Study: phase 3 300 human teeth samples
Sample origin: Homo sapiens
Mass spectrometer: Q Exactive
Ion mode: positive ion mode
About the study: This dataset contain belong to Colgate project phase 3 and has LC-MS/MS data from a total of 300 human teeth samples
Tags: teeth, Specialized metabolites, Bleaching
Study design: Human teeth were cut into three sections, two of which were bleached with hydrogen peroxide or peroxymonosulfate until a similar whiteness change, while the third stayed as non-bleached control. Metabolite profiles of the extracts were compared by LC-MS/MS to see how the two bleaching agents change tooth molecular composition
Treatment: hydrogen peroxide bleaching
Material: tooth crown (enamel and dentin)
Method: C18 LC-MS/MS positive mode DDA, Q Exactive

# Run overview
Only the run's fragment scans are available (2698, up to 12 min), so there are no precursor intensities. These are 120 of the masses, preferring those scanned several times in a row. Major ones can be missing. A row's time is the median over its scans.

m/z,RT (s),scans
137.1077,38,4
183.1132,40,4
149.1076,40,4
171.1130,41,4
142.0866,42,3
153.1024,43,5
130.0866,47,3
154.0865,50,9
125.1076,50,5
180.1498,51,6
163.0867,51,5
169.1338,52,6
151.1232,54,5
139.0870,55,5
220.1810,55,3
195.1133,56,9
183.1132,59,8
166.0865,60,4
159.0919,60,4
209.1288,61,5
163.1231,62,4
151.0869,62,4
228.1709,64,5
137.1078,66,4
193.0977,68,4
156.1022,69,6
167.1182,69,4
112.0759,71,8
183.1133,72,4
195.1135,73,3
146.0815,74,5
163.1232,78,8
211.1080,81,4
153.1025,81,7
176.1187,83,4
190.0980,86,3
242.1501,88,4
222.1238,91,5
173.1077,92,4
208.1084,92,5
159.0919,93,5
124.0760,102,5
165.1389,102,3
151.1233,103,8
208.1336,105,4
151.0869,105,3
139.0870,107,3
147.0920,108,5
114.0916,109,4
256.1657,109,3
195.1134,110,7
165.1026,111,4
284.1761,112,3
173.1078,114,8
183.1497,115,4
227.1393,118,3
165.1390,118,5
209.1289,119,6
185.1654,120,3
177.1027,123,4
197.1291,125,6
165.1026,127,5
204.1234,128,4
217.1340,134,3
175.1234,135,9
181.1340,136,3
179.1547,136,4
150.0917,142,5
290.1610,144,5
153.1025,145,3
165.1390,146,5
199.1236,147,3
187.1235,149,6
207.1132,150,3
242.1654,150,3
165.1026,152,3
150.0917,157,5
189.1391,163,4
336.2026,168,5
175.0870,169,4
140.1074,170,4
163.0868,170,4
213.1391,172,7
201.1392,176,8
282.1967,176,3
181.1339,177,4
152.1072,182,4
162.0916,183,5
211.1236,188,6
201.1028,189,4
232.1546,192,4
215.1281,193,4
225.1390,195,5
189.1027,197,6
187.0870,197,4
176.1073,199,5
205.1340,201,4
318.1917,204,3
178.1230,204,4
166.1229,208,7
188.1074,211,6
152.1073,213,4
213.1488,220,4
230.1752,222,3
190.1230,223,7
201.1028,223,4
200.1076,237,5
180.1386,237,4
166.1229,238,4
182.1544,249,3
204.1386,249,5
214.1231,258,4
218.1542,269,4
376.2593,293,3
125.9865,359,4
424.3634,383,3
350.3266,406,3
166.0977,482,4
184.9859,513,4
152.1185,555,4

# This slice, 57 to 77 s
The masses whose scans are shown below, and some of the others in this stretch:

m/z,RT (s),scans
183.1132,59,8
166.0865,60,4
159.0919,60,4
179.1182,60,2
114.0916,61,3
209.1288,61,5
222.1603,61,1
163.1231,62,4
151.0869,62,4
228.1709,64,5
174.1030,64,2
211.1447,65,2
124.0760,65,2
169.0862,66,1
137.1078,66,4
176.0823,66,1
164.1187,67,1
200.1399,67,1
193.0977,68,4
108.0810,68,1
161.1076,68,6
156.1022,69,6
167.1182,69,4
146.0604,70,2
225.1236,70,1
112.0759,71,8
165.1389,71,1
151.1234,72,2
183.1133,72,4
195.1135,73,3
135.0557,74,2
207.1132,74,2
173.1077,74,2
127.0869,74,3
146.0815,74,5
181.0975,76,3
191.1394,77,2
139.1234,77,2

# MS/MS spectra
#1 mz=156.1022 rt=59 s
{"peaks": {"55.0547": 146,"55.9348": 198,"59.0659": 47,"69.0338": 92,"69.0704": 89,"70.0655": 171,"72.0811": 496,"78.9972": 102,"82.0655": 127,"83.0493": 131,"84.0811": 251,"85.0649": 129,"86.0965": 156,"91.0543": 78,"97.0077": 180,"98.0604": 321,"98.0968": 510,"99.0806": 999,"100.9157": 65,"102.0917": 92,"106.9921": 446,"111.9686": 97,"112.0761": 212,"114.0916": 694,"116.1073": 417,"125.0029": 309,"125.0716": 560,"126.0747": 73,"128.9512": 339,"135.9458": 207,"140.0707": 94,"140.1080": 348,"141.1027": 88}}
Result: Likely formula C8H13NO2 ([M+H]+, ion C8H14NO2+).
Fragment ions:
  140.0707: C7H10NO2+ loss of CH4
  114.0916: C6H12NO+ loss of C2H2O
  112.0761: C6H10NO+ loss of C2H4O
  102.0917: C5H12NO+ loss of C3H2O
  99.0806: C6H11O+ loss of C2H3NO
  98.0968: C6H12N+ loss of C2H2O2
  98.0604: C5H8NO+ loss of C3H6O
  91.0543: C7H7+
  86.0965: C5H12N+ loss of C3H2O2
  85.0649: C5H9O+ loss of C3H5NO
  84.0811: C5H10N+ loss of C3H4O2
  83.0493: C5H7O+ loss of C3H7NO
  82.0655: C5H8N+ loss of C3H6O2
  72.0811: C4H10N+ loss of C4H4O2
  70.0655: C4H8N+ loss of C4H6O2
  69.0704: C5H9+ loss of C3H5NO2
  69.0338: C4H5O+ loss of C4H9NO
  55.0547: C4H7+ loss of C4H7NO2

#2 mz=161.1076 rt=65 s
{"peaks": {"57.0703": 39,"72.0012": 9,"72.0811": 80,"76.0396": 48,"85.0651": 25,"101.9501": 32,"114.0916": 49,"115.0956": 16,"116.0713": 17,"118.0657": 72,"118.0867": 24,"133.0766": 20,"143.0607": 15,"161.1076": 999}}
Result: Likely formula C10H12N2 ([M+H]+, ion C10H13N2+).

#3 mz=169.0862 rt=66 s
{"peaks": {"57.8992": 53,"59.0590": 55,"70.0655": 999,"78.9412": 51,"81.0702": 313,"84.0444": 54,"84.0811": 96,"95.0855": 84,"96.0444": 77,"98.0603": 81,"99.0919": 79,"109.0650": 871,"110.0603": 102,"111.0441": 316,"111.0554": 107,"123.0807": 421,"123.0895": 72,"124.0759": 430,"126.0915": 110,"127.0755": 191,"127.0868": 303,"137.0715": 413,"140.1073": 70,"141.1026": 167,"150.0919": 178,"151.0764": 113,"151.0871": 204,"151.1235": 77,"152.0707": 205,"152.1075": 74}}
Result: Losses from the precursor: H2O to 151.0764, C2H2O to 127.0755, CH2O2 to 123.0807, C2H4O2 to 109.0650. Fragments with one fitting formula: 151.0764 C9H11O2+, 137.0715 C7H9N2O+, 127.0868 C6H11N2O+, 127.0755 C7H11O2+, 124.0759 C7H10NO+, 123.0807 C8H11O+, 111.0554 C5H7N2O+, 111.0441 C6H7O2+, 110.0603 C6H8NO+, 109.0650 C7H9O+, 99.0919 C5H11N2+, 98.0603 C5H8NO+, 96.0444 C5H6NO+, 95.0855 C7H11+, 81.0702 C6H9+.

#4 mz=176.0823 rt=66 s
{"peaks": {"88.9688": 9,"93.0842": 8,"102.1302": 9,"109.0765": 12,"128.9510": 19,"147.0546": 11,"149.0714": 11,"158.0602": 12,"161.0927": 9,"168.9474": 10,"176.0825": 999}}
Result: Tentative composition C9H10N3O+. A better scan would help confirm this.

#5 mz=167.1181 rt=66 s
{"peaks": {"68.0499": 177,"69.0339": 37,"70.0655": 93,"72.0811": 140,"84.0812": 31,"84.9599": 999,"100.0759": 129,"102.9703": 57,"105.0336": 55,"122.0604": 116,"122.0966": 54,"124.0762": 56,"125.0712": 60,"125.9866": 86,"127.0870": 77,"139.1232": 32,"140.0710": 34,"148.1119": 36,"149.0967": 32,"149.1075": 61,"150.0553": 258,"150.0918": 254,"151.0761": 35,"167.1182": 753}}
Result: Likely formula C9H14N2O ([M+H]+, ion C9H15N2O+).

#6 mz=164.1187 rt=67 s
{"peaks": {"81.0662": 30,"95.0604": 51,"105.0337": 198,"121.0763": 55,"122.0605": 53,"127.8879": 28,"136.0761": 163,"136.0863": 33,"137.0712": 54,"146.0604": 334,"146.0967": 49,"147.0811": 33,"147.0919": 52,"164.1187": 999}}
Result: Tentative composition C9H14N3+. This ion alone may not settle the call.

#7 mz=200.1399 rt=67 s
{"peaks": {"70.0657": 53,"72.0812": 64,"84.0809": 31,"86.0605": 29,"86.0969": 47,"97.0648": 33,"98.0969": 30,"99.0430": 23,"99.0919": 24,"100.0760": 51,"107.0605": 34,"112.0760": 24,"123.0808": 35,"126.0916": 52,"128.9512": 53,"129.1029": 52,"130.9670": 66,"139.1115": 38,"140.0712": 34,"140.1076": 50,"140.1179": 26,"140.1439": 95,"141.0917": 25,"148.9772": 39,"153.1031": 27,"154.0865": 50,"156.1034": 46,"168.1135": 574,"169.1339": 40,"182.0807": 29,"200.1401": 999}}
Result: Tentative composition C9H18N3O2+. This ion alone may not settle the call.
Fragment ions:
  200.1401: C9H18N3O2+ (precursor)
  168.1135: C8H14N3O+ loss of CH4O
  154.0865: C8H12NO2+ loss of CH6N2
  153.1031: C8H13N2O+ loss of CH5NO
  141.0917: C8H13O2+ loss of CH5N3
  140.1179: C7H14N3+ loss of C2H4O2
  140.1076: C8H14NO+ loss of CH4N2O
  140.0712: C7H10NO2+ loss of C2H8N2
  129.1029: C6H13N2O+ loss of C3H5NO
  126.0916: C7H12NO+ loss of C2H6N2O
  123.0808: C8H11O+ loss of CH7N3O
  112.0760: C6H10NO+ loss of C3H8N2O
  107.0605: C6H7N2+
  100.0760: C5H10NO+ loss of C4H8N2O
  99.0919: C5H11N2+ loss of C4H7NO2
  98.0969: C6H12N+ loss of C3H6N2O2
  97.0648: C6H9O+ loss of C3H9N3O
  86.0969: C5H12N+ loss of C4H6N2O2
  86.0605: C4H8NO+ loss of C5H10N2O
  84.0809: C5H10N+ loss of C4H8N2O2
  72.0812: C4H10N+ loss of C5H8N2O2
  70.0657: C4H8N+ loss of C5H10N2O2

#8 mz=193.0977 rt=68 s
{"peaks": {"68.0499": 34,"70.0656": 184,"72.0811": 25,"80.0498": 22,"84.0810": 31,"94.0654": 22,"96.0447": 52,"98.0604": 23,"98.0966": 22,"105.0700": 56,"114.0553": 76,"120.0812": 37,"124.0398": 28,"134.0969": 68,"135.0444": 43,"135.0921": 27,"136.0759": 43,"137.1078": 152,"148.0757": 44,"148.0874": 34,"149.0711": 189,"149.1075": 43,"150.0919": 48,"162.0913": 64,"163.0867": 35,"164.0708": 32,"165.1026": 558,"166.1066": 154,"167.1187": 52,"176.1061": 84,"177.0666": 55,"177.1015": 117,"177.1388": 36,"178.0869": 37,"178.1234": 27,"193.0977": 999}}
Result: Tentative composition C10H13N2O2+. A better scan would help confirm this.
Fragment ions:
  193.0977: C10H13N2O2+ (precursor)
  177.0666: C9H9N2O2+ loss of CH4
  165.1026: C9H13N2O+ loss of CO
  164.0708: C9H10NO2+ loss of CH3N
  163.0867: C9H11N2O+ loss of CH2O
  150.0919: C9H12NO+ loss of HNCO
  149.1075: C9H13N2+ loss of CO2
  149.0711: C8H9N2O+ loss of C2H4O
  148.0757: C9H10NO+ loss of CH3NO
  137.1078: C8H13N2+ loss of C2O2
  136.0759: C8H10NO+ loss of C2H3NO
  135.0921: C8H11N2+ loss of C2H2O2
  135.0444: C8H7O2+ loss of C2H6N2
  134.0969: C9H12N+ loss of CHNO2
  124.0398: C6H6NO2+ loss of C4H7N
  120.0812: C8H10N+ loss of C2H3NO2
  114.0553: C5H8NO2+ loss of C5H5N
  105.0700: C8H9+ loss of C2H4N2O2
  98.0604: C5H8NO+ loss of C5H5NO
  96.0447: C5H6NO+ loss of C5H7NO
  94.0654: C6H8N+ loss of C4H5NO2
  84.0810: C5H10N+ loss of C5H3NO2
  72.0811: C4H10N+ loss of C6H3NO2
  70.0656: C4H8N+ loss of C6H5NO2
  68.0499: C4H6N+ loss of C6H7NO2
Possible structures (probability):
  0.09 O=C1C2CCCN2C(=O)C2=CCCN12 as [M+H]+ (in silico)
  0.03 Pelopurin A, O=C1C2CCCN2C(=O)C2(O)CCCN12 as [M+H-H2O]+
  0.88 none of these

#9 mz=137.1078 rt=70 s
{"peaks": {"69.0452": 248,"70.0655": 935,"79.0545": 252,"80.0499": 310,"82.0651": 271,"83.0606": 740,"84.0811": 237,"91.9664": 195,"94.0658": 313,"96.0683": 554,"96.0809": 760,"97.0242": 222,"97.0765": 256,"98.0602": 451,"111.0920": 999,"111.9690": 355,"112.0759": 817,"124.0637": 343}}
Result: Tentative composition C8H13N2+.
Fragment ions:
  111.0920: C6H11N2+ loss of C2H2
  97.0765: C5H9N2+ loss of C3H4
  96.0809: C6H10N+ loss of C2H3N
  94.0658: C6H8N+ loss of C2H5N
  84.0811: C5H10N+ loss of C3H3N
  83.0606: C4H7N2+ loss of C4H6
  82.0651: C5H8N+ loss of C3H5N
  80.0499: C5H6N+ loss of C3H7N
  79.0545: C6H7+ loss of C2H6N2
  70.0655: C4H8N+ loss of C4H5N
  69.0452: C3H5N2+ loss of C5H8

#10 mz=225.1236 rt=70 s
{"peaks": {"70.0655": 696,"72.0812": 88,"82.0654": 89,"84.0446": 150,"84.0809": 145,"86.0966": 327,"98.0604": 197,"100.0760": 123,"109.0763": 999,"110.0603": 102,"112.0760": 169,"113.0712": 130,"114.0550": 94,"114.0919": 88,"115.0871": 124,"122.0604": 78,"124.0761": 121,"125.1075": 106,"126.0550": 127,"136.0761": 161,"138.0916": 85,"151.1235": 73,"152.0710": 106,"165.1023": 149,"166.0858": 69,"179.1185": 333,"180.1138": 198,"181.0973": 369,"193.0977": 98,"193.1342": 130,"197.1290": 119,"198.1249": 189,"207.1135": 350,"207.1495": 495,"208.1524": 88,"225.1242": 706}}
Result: Likely formula C11H16N2O3 ([M+H]+, ion C11H17N2O3+).
Fragment ions:
  225.1242: C11H17N2O3+ (precursor)
  207.1135: C11H15N2O2+ loss of H2O
  197.1290: C10H17N2O2+ loss of CO
  193.0977: C10H13N2O2+ loss of CH4O
  181.0973: C9H13N2O2+ loss of C2H4O
  179.1185: C10H15N2O+ loss of CH2O2
  166.0858: C9H12NO2+ loss of C2H5NO
  165.1023: C9H13N2O+ loss of C2H4O2
  152.0710: C8H10NO2+ loss of C3H7NO
  151.1235: C9H15N2+ loss of C2H2O3
  138.0916: C8H12NO+ loss of C3H5NO2
  136.0761: C8H10NO+ loss of C3H7NO2
  126.0550: C6H8NO2+ loss of C5H9NO
  125.1075: C7H13N2+ loss of C4H4O3
  124.0761: C7H10NO+ loss of C4H7NO2
  122.0604: C7H8NO+ loss of C4H9NO2
  115.0871: C5H11N2O+ loss of C6H6O2
  114.0919: C6H12NO+ loss of C5H5NO2
  114.0550: C5H8NO2+ loss of C6H9NO
  113.0712: C5H9N2O+ loss of C6H8O2
  112.0760: C6H10NO+ loss of C5H7NO2
  110.0603: C6H8NO+ loss of C5H9NO2
  109.0763: C6H9N2+ loss of C5H8O3
  100.0760: C5H10NO+ loss of C6H7NO2
  98.0604: C5H8NO+ loss of C6H9NO2
  86.0966: C5H12N+ loss of C6H5NO3
  84.0809: C5H10N+ loss of C6H7NO3
  84.0446: C4H6NO+ loss of C7H11NO2
  82.0654: C5H8N+ loss of C6H9NO3
  72.0812: C4H10N+ loss of C7H7NO3
  70.0655: C4H8N+ loss of C7H9NO3

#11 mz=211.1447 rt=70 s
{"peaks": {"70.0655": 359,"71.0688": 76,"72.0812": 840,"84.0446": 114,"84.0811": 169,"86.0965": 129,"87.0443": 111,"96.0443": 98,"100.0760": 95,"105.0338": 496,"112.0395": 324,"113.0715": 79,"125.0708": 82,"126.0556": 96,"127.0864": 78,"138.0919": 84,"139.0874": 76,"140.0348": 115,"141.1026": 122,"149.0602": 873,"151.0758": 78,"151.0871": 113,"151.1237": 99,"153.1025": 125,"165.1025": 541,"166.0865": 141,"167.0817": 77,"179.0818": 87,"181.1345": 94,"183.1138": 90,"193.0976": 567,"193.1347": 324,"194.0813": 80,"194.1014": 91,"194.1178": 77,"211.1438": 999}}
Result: Composition C11H19N2O2+; not identified further.
Fragment ions:
  211.1438: C11H19N2O2+ (precursor)
  194.1178: C11H16NO2+ loss of NH3
  193.1347: C11H17N2O+ loss of H2O
  183.1138: C9H15N2O2+ loss of C2H4
  181.1345: C10H17N2O+ loss of CH2O
  167.0817: C8H11N2O2+ loss of C3H8
  166.0865: C9H12NO2+ loss of C2H7N
  165.1025: C9H13N2O+ loss of C2H6O
  153.1025: C8H13N2O+ loss of C3H6O
  151.1237: C9H15N2+ loss of C2H4O2
  151.0871: C8H11N2O+ loss of C3H8O
  151.0758: C9H11O2+ loss of C2H8N2
  141.1026: C7H13N2O+ loss of C4H6O
  139.0874: C7H11N2O+ loss of C4H8O
  138.0919: C8H12NO+ loss of C3H7NO
  127.0864: C6H11N2O+ loss of C5H8O
  126.0556: C6H8NO2+ loss of C5H11N
  125.0708: C6H9N2O+ loss of C5H10O
  113.0715: C5H9N2O+ loss of C6H10O
  112.0395: C5H6NO2+ loss of C6H13N
  105.0338: C7H5O+
  100.0760: C5H10NO+ loss of C6H9NO
  96.0443: C5H6NO+ loss of C6H13NO
  87.0443: C4H7O2+ loss of C7H12N2
  86.0965: C5H12N+ loss of C6H7NO2
  84.0811: C5H10N+ loss of C6H9NO2
  84.0446: C4H6NO+ loss of C7H13NO
  72.0812: C4H10N+ loss of C7H9NO2
  70.0655: C4H8N+ loss of C7H11NO2

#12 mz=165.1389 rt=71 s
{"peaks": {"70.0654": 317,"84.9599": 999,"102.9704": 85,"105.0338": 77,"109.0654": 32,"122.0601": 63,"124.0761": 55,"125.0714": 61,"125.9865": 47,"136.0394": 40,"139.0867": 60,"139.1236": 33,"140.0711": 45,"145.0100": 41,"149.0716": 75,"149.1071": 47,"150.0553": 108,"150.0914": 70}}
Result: Composition C10H17N2+; not identified further. A better scan would help confirm this. Some main peaks are unassigned, so the spectrum may be mixed.

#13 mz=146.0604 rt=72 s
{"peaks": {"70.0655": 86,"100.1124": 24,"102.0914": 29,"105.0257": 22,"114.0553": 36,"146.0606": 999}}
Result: Composition C9H8NO+; not identified further. A better scan would help confirm this.

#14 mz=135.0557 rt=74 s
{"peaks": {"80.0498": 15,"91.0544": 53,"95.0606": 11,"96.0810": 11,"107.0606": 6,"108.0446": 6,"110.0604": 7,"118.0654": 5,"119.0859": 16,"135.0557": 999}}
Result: Composition C7H7N2O+; not identified further.

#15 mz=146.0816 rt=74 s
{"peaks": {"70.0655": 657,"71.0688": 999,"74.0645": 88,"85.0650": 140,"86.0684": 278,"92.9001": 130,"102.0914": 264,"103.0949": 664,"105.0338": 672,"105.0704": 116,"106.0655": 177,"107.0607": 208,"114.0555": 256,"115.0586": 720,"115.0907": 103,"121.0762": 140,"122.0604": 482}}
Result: Composition C6H12NO3+; not identified further. A better scan would help confirm this. Some main peaks are unassigned, so the spectrum may be mixed.

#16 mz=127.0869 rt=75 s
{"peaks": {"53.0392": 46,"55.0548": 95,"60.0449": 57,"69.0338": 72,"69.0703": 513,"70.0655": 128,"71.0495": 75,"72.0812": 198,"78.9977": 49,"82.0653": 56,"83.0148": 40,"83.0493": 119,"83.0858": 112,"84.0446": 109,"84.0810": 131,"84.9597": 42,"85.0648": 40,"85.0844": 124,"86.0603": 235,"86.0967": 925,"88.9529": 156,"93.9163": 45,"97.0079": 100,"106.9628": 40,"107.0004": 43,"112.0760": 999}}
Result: Tentative composition C6H11N2O+.

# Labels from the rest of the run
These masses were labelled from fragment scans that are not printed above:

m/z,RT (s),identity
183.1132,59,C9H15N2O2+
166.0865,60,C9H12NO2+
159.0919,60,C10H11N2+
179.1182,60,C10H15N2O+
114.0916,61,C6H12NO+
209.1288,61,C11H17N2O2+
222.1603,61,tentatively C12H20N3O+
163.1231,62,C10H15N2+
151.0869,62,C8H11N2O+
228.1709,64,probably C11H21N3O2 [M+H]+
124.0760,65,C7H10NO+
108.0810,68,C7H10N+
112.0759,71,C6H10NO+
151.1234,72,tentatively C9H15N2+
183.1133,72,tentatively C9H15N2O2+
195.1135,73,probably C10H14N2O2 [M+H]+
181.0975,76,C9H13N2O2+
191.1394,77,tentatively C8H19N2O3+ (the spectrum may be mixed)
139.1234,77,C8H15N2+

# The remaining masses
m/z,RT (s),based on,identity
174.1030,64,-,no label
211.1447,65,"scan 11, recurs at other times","C11H19N2O2+ (perhaps background, or a peak's tail)"
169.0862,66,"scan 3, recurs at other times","no label (perhaps background, or a peak's tail)"
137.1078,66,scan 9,tentatively C8H13N2+
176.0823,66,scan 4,tentatively C9H10N3O+
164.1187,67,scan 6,tentatively C9H14N3+
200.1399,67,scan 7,tentatively C9H18N3O2+
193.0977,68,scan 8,tentatively C10H13N2O2+
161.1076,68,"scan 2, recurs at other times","probably C10H12N2 [M+H]+ (perhaps background, or a peak's tail)"
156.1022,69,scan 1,probably C8H13NO2 [M+H]+
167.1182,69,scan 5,probably C9H14N2O [M+H]+
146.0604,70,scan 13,probably C9H8NO+
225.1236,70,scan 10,probably C11H16N2O3 [M+H]+
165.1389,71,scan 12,probably C10H17N2+ (the spectrum may be mixed)
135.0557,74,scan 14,probably C7H7N2O+
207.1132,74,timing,probably [M+H-H2O]+ of the molecule that gives 225.1236 (C11H16N2O3)
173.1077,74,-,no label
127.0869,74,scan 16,tentatively C6H11N2O+
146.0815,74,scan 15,probably C6H12NO3+ (the spectrum may be mixed)

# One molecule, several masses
- At 70 s, 2 masses probably come from one molecule, C11H16N2O3: 225.1236 [M+H]+ and 207.1132 [M+H-H2O]+.